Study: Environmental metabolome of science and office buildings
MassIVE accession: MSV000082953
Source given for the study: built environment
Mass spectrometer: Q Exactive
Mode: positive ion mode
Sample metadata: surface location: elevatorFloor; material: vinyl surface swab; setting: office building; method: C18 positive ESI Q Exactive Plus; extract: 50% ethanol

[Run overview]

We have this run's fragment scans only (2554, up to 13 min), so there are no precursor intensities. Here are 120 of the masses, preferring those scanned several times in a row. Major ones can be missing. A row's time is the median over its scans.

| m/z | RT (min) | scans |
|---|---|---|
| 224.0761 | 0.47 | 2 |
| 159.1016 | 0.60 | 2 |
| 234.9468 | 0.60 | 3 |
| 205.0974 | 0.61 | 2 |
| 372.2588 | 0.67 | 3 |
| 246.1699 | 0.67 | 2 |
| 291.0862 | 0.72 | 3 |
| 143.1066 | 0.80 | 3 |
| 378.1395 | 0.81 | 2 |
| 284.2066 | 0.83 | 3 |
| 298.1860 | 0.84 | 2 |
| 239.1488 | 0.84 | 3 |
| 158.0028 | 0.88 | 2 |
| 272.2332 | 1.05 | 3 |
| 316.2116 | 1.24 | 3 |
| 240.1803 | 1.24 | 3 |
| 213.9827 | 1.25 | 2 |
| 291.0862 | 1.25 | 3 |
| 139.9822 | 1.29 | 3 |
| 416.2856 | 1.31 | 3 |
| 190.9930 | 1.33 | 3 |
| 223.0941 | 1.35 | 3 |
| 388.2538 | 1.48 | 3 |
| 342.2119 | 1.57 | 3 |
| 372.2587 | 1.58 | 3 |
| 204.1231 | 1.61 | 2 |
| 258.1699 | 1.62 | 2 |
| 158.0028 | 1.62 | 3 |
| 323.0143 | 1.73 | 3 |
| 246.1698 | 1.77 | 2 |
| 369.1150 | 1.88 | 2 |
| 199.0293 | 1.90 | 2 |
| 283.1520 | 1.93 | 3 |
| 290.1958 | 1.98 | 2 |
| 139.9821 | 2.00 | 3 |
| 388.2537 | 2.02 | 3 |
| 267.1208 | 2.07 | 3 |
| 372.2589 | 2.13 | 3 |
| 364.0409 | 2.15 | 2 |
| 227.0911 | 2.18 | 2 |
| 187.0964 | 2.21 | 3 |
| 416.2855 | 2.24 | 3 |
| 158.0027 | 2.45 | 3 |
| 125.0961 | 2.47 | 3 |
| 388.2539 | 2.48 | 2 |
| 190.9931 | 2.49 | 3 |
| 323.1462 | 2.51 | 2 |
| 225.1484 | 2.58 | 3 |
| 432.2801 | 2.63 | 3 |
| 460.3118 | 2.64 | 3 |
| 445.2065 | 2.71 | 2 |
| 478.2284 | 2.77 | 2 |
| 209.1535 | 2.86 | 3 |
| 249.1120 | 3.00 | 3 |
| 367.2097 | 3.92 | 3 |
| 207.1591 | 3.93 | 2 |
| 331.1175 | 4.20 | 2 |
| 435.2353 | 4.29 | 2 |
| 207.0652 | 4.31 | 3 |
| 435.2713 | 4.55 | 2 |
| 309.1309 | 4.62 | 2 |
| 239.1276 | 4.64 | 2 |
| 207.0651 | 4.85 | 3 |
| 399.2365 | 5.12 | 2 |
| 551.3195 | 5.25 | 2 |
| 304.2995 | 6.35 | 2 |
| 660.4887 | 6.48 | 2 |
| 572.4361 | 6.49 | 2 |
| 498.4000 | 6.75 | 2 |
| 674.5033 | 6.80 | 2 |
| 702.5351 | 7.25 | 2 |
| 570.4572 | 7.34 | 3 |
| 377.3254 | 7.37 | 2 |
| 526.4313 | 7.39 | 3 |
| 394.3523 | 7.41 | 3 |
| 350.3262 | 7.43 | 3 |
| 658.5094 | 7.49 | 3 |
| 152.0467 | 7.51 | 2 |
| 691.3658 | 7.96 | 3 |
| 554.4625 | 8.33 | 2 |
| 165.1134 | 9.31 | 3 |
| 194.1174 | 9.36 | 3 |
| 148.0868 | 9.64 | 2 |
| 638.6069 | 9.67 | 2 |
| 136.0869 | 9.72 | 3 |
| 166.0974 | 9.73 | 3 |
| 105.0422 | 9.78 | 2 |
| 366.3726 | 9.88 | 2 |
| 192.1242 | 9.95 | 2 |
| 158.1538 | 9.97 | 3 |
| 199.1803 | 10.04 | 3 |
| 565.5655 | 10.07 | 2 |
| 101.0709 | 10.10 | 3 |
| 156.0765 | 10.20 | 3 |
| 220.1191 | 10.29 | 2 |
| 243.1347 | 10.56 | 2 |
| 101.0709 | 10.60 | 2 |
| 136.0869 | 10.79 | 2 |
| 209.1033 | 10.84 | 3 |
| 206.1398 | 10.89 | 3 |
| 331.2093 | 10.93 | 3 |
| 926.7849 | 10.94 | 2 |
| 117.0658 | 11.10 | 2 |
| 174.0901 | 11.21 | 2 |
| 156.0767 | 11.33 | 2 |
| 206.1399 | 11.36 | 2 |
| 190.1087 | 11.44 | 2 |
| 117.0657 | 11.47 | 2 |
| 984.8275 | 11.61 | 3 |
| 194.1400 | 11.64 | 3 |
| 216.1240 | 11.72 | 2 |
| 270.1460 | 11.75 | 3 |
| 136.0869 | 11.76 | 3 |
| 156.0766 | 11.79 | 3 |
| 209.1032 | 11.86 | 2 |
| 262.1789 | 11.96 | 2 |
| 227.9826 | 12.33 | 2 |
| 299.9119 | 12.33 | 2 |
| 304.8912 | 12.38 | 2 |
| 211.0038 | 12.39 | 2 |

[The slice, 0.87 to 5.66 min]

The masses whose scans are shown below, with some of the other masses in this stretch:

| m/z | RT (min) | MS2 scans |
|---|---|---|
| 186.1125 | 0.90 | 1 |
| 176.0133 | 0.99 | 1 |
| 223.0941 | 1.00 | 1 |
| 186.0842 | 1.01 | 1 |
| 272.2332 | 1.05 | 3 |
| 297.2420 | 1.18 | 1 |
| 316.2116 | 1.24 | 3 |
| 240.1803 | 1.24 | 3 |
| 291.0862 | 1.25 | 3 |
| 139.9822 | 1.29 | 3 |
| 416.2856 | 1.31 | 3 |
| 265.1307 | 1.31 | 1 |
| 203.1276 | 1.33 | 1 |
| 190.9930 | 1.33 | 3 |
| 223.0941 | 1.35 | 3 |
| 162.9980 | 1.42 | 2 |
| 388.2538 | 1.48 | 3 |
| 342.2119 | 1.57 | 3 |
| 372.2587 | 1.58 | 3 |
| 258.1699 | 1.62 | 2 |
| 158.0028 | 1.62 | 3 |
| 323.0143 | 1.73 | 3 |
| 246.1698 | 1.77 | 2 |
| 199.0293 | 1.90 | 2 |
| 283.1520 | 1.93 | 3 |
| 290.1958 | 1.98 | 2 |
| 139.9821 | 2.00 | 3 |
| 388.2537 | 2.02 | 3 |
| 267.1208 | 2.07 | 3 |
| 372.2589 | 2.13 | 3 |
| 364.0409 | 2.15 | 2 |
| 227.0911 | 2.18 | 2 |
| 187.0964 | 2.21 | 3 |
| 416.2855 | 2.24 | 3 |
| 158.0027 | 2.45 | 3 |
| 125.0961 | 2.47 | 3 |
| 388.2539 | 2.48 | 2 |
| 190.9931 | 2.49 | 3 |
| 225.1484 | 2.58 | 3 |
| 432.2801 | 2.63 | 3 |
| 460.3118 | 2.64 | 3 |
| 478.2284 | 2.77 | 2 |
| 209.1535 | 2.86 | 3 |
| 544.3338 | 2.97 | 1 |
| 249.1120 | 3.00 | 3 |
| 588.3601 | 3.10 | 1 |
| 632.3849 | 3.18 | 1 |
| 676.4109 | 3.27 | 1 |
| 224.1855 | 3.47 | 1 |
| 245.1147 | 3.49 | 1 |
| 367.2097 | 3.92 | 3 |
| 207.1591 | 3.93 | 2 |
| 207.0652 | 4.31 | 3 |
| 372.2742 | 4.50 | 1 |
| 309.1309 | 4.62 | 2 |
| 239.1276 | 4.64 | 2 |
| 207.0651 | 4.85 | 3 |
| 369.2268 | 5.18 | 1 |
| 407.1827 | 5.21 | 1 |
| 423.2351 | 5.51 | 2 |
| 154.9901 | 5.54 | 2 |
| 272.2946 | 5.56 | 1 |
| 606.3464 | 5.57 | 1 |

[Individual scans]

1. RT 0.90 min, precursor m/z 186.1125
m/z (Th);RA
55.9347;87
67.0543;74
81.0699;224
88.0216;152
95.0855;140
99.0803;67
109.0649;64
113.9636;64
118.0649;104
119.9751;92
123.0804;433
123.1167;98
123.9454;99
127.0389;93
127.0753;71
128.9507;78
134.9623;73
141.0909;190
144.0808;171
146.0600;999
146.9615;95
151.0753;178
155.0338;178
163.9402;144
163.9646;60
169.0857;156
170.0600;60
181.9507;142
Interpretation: Ion formula probably C9H16NO3+. Some main peaks are unassigned, so the spectrum may be mixed.

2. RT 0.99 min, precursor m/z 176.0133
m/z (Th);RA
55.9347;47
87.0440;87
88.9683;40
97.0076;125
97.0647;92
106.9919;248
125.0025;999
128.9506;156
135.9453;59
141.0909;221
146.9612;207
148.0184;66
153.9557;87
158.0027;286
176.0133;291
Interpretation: Mass differences fit H2O to 158.0027.

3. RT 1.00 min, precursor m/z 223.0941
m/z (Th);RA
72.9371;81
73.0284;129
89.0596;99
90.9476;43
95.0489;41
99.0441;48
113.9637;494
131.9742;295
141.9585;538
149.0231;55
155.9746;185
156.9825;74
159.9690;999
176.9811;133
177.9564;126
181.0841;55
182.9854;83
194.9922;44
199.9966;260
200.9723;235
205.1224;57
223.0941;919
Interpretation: Ion formula probably C10H16NaO4+. Another ion of the same compound would help confirm this. Some main peaks are unassigned, so the spectrum may be mixed.

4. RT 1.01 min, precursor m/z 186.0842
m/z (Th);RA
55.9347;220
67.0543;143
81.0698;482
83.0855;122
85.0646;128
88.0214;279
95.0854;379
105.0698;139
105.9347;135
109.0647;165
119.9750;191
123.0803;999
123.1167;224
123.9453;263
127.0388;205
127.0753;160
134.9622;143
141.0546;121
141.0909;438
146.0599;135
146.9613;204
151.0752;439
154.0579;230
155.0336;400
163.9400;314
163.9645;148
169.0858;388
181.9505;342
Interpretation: Ion formula probably C9H13O4+. The selected precursor is its M+1 isotope peak.

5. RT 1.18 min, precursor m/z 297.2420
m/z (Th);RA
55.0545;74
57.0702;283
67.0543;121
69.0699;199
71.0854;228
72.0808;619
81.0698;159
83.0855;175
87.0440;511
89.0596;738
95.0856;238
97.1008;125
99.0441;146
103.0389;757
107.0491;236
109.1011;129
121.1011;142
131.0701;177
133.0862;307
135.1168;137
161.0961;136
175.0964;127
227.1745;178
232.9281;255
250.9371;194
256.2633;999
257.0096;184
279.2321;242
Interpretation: Ion formula probably C18H33O3+.
Annotated peaks:
  279.2321 C18H31O2+ loss of H2O
  161.0961 C11H13O+
  135.1168 C10H15+ loss of C8H18O3
  131.0701 C6H11O3+ loss of C12H22
  121.1011 C9H13+ loss of C9H20O3
  109.1011 C8H13+ loss of C10H20O3
  107.0491 C7H7O+
  103.0389 C4H7O3+ loss of C14H26
  99.0441 C5H7O2+ loss of C13H26O
  97.1008 C7H13+
  95.0856 C7H11+
  87.0440 C4H7O2+
  83.0855 C6H11+
  81.0698 C6H9+
  71.0854 C5H11+
  69.0699 C5H9+
  67.0543 C5H7+
  57.0702 C4H9+
  55.0545 C4H7+

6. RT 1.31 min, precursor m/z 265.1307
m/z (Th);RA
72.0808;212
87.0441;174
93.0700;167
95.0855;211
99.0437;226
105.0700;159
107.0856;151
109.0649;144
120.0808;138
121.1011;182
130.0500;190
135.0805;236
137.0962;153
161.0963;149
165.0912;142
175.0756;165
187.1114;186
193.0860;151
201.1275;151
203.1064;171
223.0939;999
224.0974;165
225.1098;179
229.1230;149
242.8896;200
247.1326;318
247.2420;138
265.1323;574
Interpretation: By mass alone: 137.0962 C9H13O+, 135.0805 C9H11O+, 130.0500 C5H8NO3+, 121.1011 C9H13+, 120.0808 C8H10N+, 109.0649 C7H9O+, 107.0856 C8H11+, 105.0700 C8H9+, 99.0437 C5H7O2+, 95.0855 C7H11+, 93.0700 C7H9+, 87.0441 C4H7O2+, 72.0808 C4H10N+.

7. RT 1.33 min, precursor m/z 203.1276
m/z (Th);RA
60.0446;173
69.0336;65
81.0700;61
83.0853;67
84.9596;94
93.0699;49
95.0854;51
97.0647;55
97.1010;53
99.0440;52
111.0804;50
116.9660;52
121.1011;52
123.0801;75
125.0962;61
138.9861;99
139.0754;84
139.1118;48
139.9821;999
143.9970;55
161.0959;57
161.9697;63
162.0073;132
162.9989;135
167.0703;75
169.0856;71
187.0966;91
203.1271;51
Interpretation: The ion is C10H19O4+. This scan alone may not settle the call. Some main peaks are unassigned, so the spectrum may be mixed.

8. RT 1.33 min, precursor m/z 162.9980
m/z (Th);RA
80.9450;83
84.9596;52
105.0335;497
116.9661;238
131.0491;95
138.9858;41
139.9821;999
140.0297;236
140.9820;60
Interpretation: Reads as inorganic or metal-containing ion. This scan alone may not settle the call.

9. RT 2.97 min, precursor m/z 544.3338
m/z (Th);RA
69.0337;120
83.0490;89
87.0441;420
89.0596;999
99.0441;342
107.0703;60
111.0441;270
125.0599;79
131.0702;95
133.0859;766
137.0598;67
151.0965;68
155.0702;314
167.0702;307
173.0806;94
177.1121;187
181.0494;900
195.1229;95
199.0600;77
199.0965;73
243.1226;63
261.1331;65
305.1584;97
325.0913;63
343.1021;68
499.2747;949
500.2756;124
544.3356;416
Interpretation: Ion formula probably C24H50NO12+.
Annotated peaks:
  544.3356 C24H50NO12+ (precursor)
  499.2747 C22H43O12+ loss of C2H7N
  261.1331 C12H21O6+
  243.1226 C12H19O5+
  199.0965 C10H15O4+
  199.0600 C9H11O5+
  195.1229 C8H19O5+
  181.0494 C9H9O4+
  177.1121 C8H17O4+
  173.0806 C8H13O4+
  167.0702 C9H11O3+
  155.0702 C8H11O3+
  151.0965 C6H15O4+
  137.0598 C8H9O2+
  133.0859 C6H13O3+
  131.0702 C6H11O3+
  125.0599 C7H9O2+
  111.0441 C6H7O2+
  107.0703 C4H11O3+
  99.0441 C5H7O2+
  89.0596 C4H9O2+
  87.0441 C4H7O2+
  83.0490 C5H7O+
  69.0337 C4H5O+

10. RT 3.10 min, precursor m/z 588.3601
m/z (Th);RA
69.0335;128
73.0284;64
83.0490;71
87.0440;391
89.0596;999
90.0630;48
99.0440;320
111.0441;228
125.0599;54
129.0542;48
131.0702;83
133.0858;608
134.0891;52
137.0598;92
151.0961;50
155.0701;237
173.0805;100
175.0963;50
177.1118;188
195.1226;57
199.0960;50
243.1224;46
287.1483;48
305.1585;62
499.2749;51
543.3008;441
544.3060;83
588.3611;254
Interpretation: Likely formula C26H50O13 ([M+NH4]+, ion C26H54NO13+).
Annotated peaks:
  588.3611 C26H54NO13+ (precursor)
  543.3008 C24H47O13+ loss of C2H7N
  499.2749 C22H43O12+ loss of C4H11NO
  305.1585 C14H25O7+
  287.1483 C14H23O6+
  243.1224 C12H19O5+
  199.0960 C10H15O4+
  195.1226 C8H19O5+
  177.1118 C8H17O4+
  175.0963 C8H15O4+
  173.0805 C8H13O4+
  155.0701 C8H11O3+
  151.0961 C6H15O4+
  137.0598 C8H9O2+
  133.0858 C6H13O3+
  131.0702 C6H11O3+
  129.0542 C6H9O3+
  125.0599 C7H9O2+
  111.0441 C6H7O2+
  99.0440 C5H7O2+
  89.0596 C4H9O2+
  87.0440 C4H7O2+
  83.0490 C5H7O+
  73.0284 C3H5O2+
  69.0335 C4H5O+

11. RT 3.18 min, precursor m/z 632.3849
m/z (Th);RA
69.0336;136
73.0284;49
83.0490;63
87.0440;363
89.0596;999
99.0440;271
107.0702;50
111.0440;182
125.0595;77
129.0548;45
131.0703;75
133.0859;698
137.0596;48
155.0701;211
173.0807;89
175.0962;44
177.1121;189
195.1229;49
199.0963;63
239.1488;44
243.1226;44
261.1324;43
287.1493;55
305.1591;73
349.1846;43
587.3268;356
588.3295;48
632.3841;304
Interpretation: Ion formula probably C28H58NO14+.
Annotated peaks:
  632.3841 C28H58NO14+ (precursor)
  587.3268 C26H51O14+ loss of C2H7N
  305.1591 C14H25O7+
  287.1493 C14H23O6+
  261.1324 C12H21O6+
  243.1226 C12H19O5+
  239.1488 C10H23O6+
  199.0963 C10H15O4+
  195.1229 C8H19O5+
  177.1121 C8H17O4+
  175.0962 C8H15O4+
  173.0807 C8H13O4+
  155.0701 C8H11O3+
  137.0596 C8H9O2+
  133.0859 C6H13O3+
  131.0703 C6H11O3+
  129.0548 C6H9O3+
  125.0595 C7H9O2+
  111.0440 C6H7O2+
  107.0702 C4H11O3+
  99.0440 C5H7O2+
  89.0596 C4H9O2+
  87.0440 C4H7O2+
  83.0490 C5H7O+
  73.0284 C3H5O2+
  69.0336 C4H5O+

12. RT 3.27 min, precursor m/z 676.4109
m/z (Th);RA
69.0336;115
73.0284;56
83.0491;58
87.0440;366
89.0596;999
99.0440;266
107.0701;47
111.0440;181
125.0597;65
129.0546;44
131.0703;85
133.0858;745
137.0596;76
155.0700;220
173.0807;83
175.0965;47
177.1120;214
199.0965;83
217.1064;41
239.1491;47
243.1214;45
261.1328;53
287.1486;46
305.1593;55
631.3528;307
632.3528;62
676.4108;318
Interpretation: Ion formula probably C30H62NO15+.
Candidates for C30H58O15 [M+NH4]+, with the chance of each:
  CCOCCOCCOCCOCCOCCOC1COC2C(OCCOCCOCCOCCOCCOCCO)COC12 (in silico), p=0.12
  none of these, p=0.88
Annotated peaks:
  676.4108 C30H62NO15+ (precursor)
  631.3528 C28H55O15+ loss of C2H7N
  305.1593 C14H25O7+
  287.1486 C14H23O6+
  261.1328 C12H21O6+
  239.1491 C10H23O6+
  217.1064 C10H17O5+
  199.0965 C10H15O4+
  177.1120 C8H17O4+
  175.0965 C8H15O4+
  173.0807 C8H13O4+
  155.0700 C8H11O3+
  137.0596 C8H9O2+
  133.0858 C6H13O3+
  131.0703 C6H11O3+
  129.0546 C6H9O3+
  125.0597 C7H9O2+
  111.0440 C6H7O2+
  107.0701 C4H11O3+
  99.0440 C5H7O2+
  89.0596 C4H9O2+
  87.0440 C4H7O2+
  83.0491 C5H7O+
  73.0284 C3H5O2+
  69.0336 C4H5O+

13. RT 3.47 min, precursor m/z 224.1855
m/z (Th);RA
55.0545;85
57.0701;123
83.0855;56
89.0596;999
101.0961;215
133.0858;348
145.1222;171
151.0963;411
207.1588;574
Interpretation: Triethylene glycol monobutyl ether, CCCCOCCOCCOCCO; C10H22O4, [M+NH4]+. No standard was run.
Candidates for C10H22O4 [M+NH4]+, with the chance of each:
  Triethylene glycol monobutyl ether, CCCCOCCOCCOCCO, p=0.99
  none of these, p=0.01
Annotated peaks:
  207.1588 C10H23O4+ loss of NH3
  151.0963 C6H15O4+ loss of C4H11N
  145.1222 C8H17O2+
  101.0961 C6H13O+
  89.0596 C4H9O2+
  83.0855 C6H11+
  57.0701 C4H9+
  55.0545 C4H7+

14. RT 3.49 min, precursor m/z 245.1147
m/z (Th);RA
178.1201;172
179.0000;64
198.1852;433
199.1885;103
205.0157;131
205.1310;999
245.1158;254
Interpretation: Comes out with scan 13, and the two masses fit one molecule, C10H22O4, as [M+NH4]+ there and [M+K]+ here. That would make the ion C10H22KO4+.

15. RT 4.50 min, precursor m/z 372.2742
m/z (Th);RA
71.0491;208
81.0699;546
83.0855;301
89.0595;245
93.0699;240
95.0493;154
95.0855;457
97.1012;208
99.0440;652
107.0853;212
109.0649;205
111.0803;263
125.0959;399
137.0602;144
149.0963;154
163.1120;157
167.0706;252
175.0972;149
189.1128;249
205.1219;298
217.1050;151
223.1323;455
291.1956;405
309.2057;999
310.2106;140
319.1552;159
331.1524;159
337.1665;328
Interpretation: Likely formula C20H34O5 ([M+NH4]+, ion C20H38NO5+). This scan alone may not settle the call.
Annotated peaks:
  309.2057 C18H29O4+
  291.1956 C18H27O3+
  189.1128 C9H17O4+ loss of C11H21NO
  175.0972 C8H15O4+ loss of C12H23NO
  167.0706 C9H11O3+
  163.1120 C11H15O+
  149.0963 C10H13O+
  137.0602 C8H9O2+
  125.0959 C8H13O+
  111.0803 C7H11O+
  109.0649 C7H9O+
  107.0853 C8H11+
  99.0440 C5H7O2+
  97.1012 C7H13+
  95.0855 C7H11+
  95.0493 C6H7O+
  93.0699 C7H9+
  83.0855 C6H11+
  81.0699 C6H9+
  71.0491 C4H7O+

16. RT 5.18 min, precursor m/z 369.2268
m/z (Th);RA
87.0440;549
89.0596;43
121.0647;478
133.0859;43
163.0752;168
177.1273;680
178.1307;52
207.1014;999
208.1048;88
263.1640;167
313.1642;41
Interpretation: Likely Cc1cc(CCC(=O)OCCOCCOCCO)cc(C(C)(C)C)c1O (C20H32O6, [M+H]+).
Candidates for C20H32O6 [M+H]+, with the chance of each:
  Cc1cc(CCC(=O)OCCOCCOCCO)cc(C(C)(C)C)c1O, p=0.72
  none of these, p=0.28
Annotated peaks:
  313.1642 C16H25O6+ loss of C4H8
  263.1640 C16H23O3+ loss of C4H10O3
  207.1014 C12H15O3+ loss of C8H18O3
  177.1273 C12H17O+ loss of C8H16O5
  163.0752 C10H11O2+
  133.0859 C6H13O3+
  121.0647 C8H9O+
  89.0596 C4H9O2+
  87.0440 C4H7O2+

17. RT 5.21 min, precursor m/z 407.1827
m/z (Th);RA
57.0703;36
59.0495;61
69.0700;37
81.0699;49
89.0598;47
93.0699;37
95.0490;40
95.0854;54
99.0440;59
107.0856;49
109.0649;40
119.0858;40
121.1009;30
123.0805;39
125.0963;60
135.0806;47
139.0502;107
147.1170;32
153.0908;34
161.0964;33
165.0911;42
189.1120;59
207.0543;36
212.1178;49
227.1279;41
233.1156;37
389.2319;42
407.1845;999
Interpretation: Comes out with scan 16, and together they fit one molecule, C20H32O6, as [M+H]+ there and [M+K]+ here. So this ion is probably C20H32KO6+.
Annotated peaks:
  407.1845 C20H32KO6+ (precursor)
  227.1279 C12H19O4+ loss of C8H13KO2
  189.1120 C9H17O4+
  165.0911 C10H13O2+
  161.0964 C11H13O+
  153.0908 C9H13O2+
  147.1170 C11H15+
  135.0806 C9H11O+
  125.0963 C8H13O+
  123.0805 C8H11O+
  121.1009 C9H13+
  119.0858 C9H11+
  109.0649 C7H9O+
  107.0856 C8H11+
  99.0440 C5H7O2+
  95.0854 C7H11+
  95.0490 C6H7O+
  93.0699 C7H9+
  89.0598 C4H9O2+
  81.0699 C6H9+
  69.0700 C5H9+
  59.0495 C3H7O+
  57.0703 C4H9+

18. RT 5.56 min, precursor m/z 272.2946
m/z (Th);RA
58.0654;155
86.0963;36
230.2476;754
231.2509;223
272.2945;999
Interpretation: Likely formula C17H38NO ([M]+, ion C17H38NO+).
Annotated peaks:
  272.2945 C17H38NO+ (precursor)
  230.2476 C14H32NO+ loss of C3H6
  86.0963 C5H12N+ loss of C12H26O
  58.0654 C3H8N+

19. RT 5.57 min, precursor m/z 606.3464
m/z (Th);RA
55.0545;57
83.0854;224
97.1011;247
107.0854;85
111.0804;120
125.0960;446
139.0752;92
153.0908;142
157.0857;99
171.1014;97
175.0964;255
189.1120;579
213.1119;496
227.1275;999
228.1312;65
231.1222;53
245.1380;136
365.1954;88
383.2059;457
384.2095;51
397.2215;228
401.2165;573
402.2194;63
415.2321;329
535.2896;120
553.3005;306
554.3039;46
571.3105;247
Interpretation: Ion formula probably C29H52NO12+.
Annotated peaks:
  571.3105 C29H47O11+ loss of H2O + NH3
  553.3005 C29H45O10+ loss of 2 H2O + NH3
  535.2896 C29H43O9+
  415.2321 C21H35O8+ loss of C8H17NO4
  401.2165 C20H33O8+
  397.2215 C21H33O7+
  383.2059 C20H31O7+
  245.1380 C12H21O5+
  231.1222 C11H19O5+
  227.1275 C12H19O4+
  213.1119 C11H17O4+
  189.1120 C9H17O4+
  175.0964 C8H15O4+
  171.1014 C9H15O3+
  157.0857 C8H13O3+
  153.0908 C9H13O2+
  139.0752 C8H11O2+
  125.0960 C8H13O+
  111.0804 C7H11O+
  107.0854 C8H11+
  97.1011 C7H13+
  83.0854 C6H11+
  55.0545 C4H7+

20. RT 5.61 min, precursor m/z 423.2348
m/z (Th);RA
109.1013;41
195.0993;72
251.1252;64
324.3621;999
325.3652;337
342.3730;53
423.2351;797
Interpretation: Ion formula probably C21H36NaO7+. This scan alone may not settle the call. Some main peaks are unassigned, so the spectrum may be mixed.

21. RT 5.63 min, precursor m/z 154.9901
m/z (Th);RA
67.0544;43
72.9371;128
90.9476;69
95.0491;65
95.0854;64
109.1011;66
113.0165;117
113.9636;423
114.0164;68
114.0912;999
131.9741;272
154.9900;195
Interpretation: Likely iron adduct ion: FeC4H7N2O+. This scan alone may not settle the call.

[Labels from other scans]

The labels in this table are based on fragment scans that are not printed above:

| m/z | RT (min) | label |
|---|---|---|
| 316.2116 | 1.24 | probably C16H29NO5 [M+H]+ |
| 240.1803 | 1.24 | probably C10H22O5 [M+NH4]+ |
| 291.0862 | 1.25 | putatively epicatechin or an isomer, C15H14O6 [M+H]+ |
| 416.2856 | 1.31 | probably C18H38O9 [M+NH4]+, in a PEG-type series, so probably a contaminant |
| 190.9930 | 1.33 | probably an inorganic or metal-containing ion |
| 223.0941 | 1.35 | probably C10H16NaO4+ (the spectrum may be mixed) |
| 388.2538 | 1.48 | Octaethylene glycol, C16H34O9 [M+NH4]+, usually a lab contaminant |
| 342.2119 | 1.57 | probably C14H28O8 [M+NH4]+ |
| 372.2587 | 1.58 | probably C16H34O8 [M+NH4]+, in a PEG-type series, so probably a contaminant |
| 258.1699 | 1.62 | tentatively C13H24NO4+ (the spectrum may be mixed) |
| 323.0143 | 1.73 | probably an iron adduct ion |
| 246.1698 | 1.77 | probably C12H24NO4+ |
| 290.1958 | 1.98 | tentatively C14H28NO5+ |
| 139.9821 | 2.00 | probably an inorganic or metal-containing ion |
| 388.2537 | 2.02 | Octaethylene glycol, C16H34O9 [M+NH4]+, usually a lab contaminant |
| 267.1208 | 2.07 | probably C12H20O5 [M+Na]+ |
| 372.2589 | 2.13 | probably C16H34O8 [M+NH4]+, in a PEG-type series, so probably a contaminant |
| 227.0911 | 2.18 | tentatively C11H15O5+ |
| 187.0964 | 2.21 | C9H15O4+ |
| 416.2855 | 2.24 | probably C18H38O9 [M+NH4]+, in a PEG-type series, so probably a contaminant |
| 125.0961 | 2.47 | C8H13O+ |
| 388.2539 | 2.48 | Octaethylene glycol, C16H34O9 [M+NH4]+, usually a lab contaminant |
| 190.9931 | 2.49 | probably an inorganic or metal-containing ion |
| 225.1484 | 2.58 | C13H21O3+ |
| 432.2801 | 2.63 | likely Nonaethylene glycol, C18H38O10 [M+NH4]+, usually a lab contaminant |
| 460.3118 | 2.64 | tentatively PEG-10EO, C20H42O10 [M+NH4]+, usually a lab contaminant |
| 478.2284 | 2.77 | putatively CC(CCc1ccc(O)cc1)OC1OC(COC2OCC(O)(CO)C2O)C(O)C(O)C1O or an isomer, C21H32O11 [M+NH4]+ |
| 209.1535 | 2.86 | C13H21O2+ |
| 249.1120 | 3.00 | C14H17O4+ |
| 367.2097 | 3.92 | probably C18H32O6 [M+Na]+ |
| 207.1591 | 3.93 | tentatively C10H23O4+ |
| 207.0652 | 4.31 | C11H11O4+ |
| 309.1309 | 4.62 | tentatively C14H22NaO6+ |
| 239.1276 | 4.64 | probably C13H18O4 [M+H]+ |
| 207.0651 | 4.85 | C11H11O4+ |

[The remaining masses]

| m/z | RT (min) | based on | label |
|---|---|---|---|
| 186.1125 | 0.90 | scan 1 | tentatively C9H16NO3+ (the spectrum may be mixed) |
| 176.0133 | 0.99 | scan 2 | unknown |
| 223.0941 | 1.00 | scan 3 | tentatively C10H16NaO4+ (the spectrum may be mixed) |
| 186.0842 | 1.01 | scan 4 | perhaps an isotope peak of C9H13O4+ |
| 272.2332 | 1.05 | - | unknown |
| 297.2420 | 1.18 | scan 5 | tentatively C18H33O3+ |
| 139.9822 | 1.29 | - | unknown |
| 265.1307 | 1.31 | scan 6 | unknown |
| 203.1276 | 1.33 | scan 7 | probably C10H19O4+ (the spectrum may be mixed) |
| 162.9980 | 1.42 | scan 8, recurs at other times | probably an inorganic or metal-containing ion (perhaps background, or a peak's tail) |
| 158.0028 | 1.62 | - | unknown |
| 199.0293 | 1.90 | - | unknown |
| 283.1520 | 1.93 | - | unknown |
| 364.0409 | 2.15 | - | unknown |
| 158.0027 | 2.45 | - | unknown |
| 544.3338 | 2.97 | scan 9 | tentatively C24H50NO12+ |
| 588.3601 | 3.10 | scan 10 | probably C26H50O13 [M+NH4]+ |
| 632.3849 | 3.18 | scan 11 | tentatively C28H58NO14+ |
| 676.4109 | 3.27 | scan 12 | tentatively C30H62NO15+ |
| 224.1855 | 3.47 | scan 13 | Triethylene glycol monobutyl ether, C10H22O4 [M+NH4]+, usually a lab contaminant |
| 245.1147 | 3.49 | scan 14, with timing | probably [M+K]+ of the molecule that gives 224.1855 (Triethylene glycol monobutyl ether), usually a lab contaminant |
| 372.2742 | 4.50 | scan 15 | probably C20H34O5 [M+NH4]+ |
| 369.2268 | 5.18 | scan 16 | likely Cc1cc(CCC(=O)OCCOCCOCCO)cc(C(C)(C)C)c1O, C20H32O6 [M+H]+, usually a lab contaminant |
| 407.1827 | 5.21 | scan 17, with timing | probably [M+K]+ of the molecule that gives 369.2268 (likely Cc1cc(CCC(=O)OCCOCCOCCO)cc(C(C)(C)C)c1O), usually a lab contaminant |
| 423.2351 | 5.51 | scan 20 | tentatively C21H36NaO7+ (the spectrum may be mixed) |
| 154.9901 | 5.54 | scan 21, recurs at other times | probably an iron adduct ion (perhaps background, or a peak's tail) |
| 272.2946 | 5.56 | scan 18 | probably C17H38NO [M]+ |
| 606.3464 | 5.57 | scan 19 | tentatively C29H52NO12+ |

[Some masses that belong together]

- At 3.47 min, 2 masses probably come from one molecule, Triethylene glycol monobutyl ether (C10H22O4), usually a lab contaminant: 224.1855 [M+NH4]+ and 245.1147 [M+K]+.
- At 5.18 min, 2 masses probably come from one molecule, likely Cc1cc(CCC(=O)OCCOCCOCCO)cc(C(C)(C)C)c1O (C20H32O6), usually a lab contaminant: 369.2268 [M+H]+ and 407.1827 [M+K]+.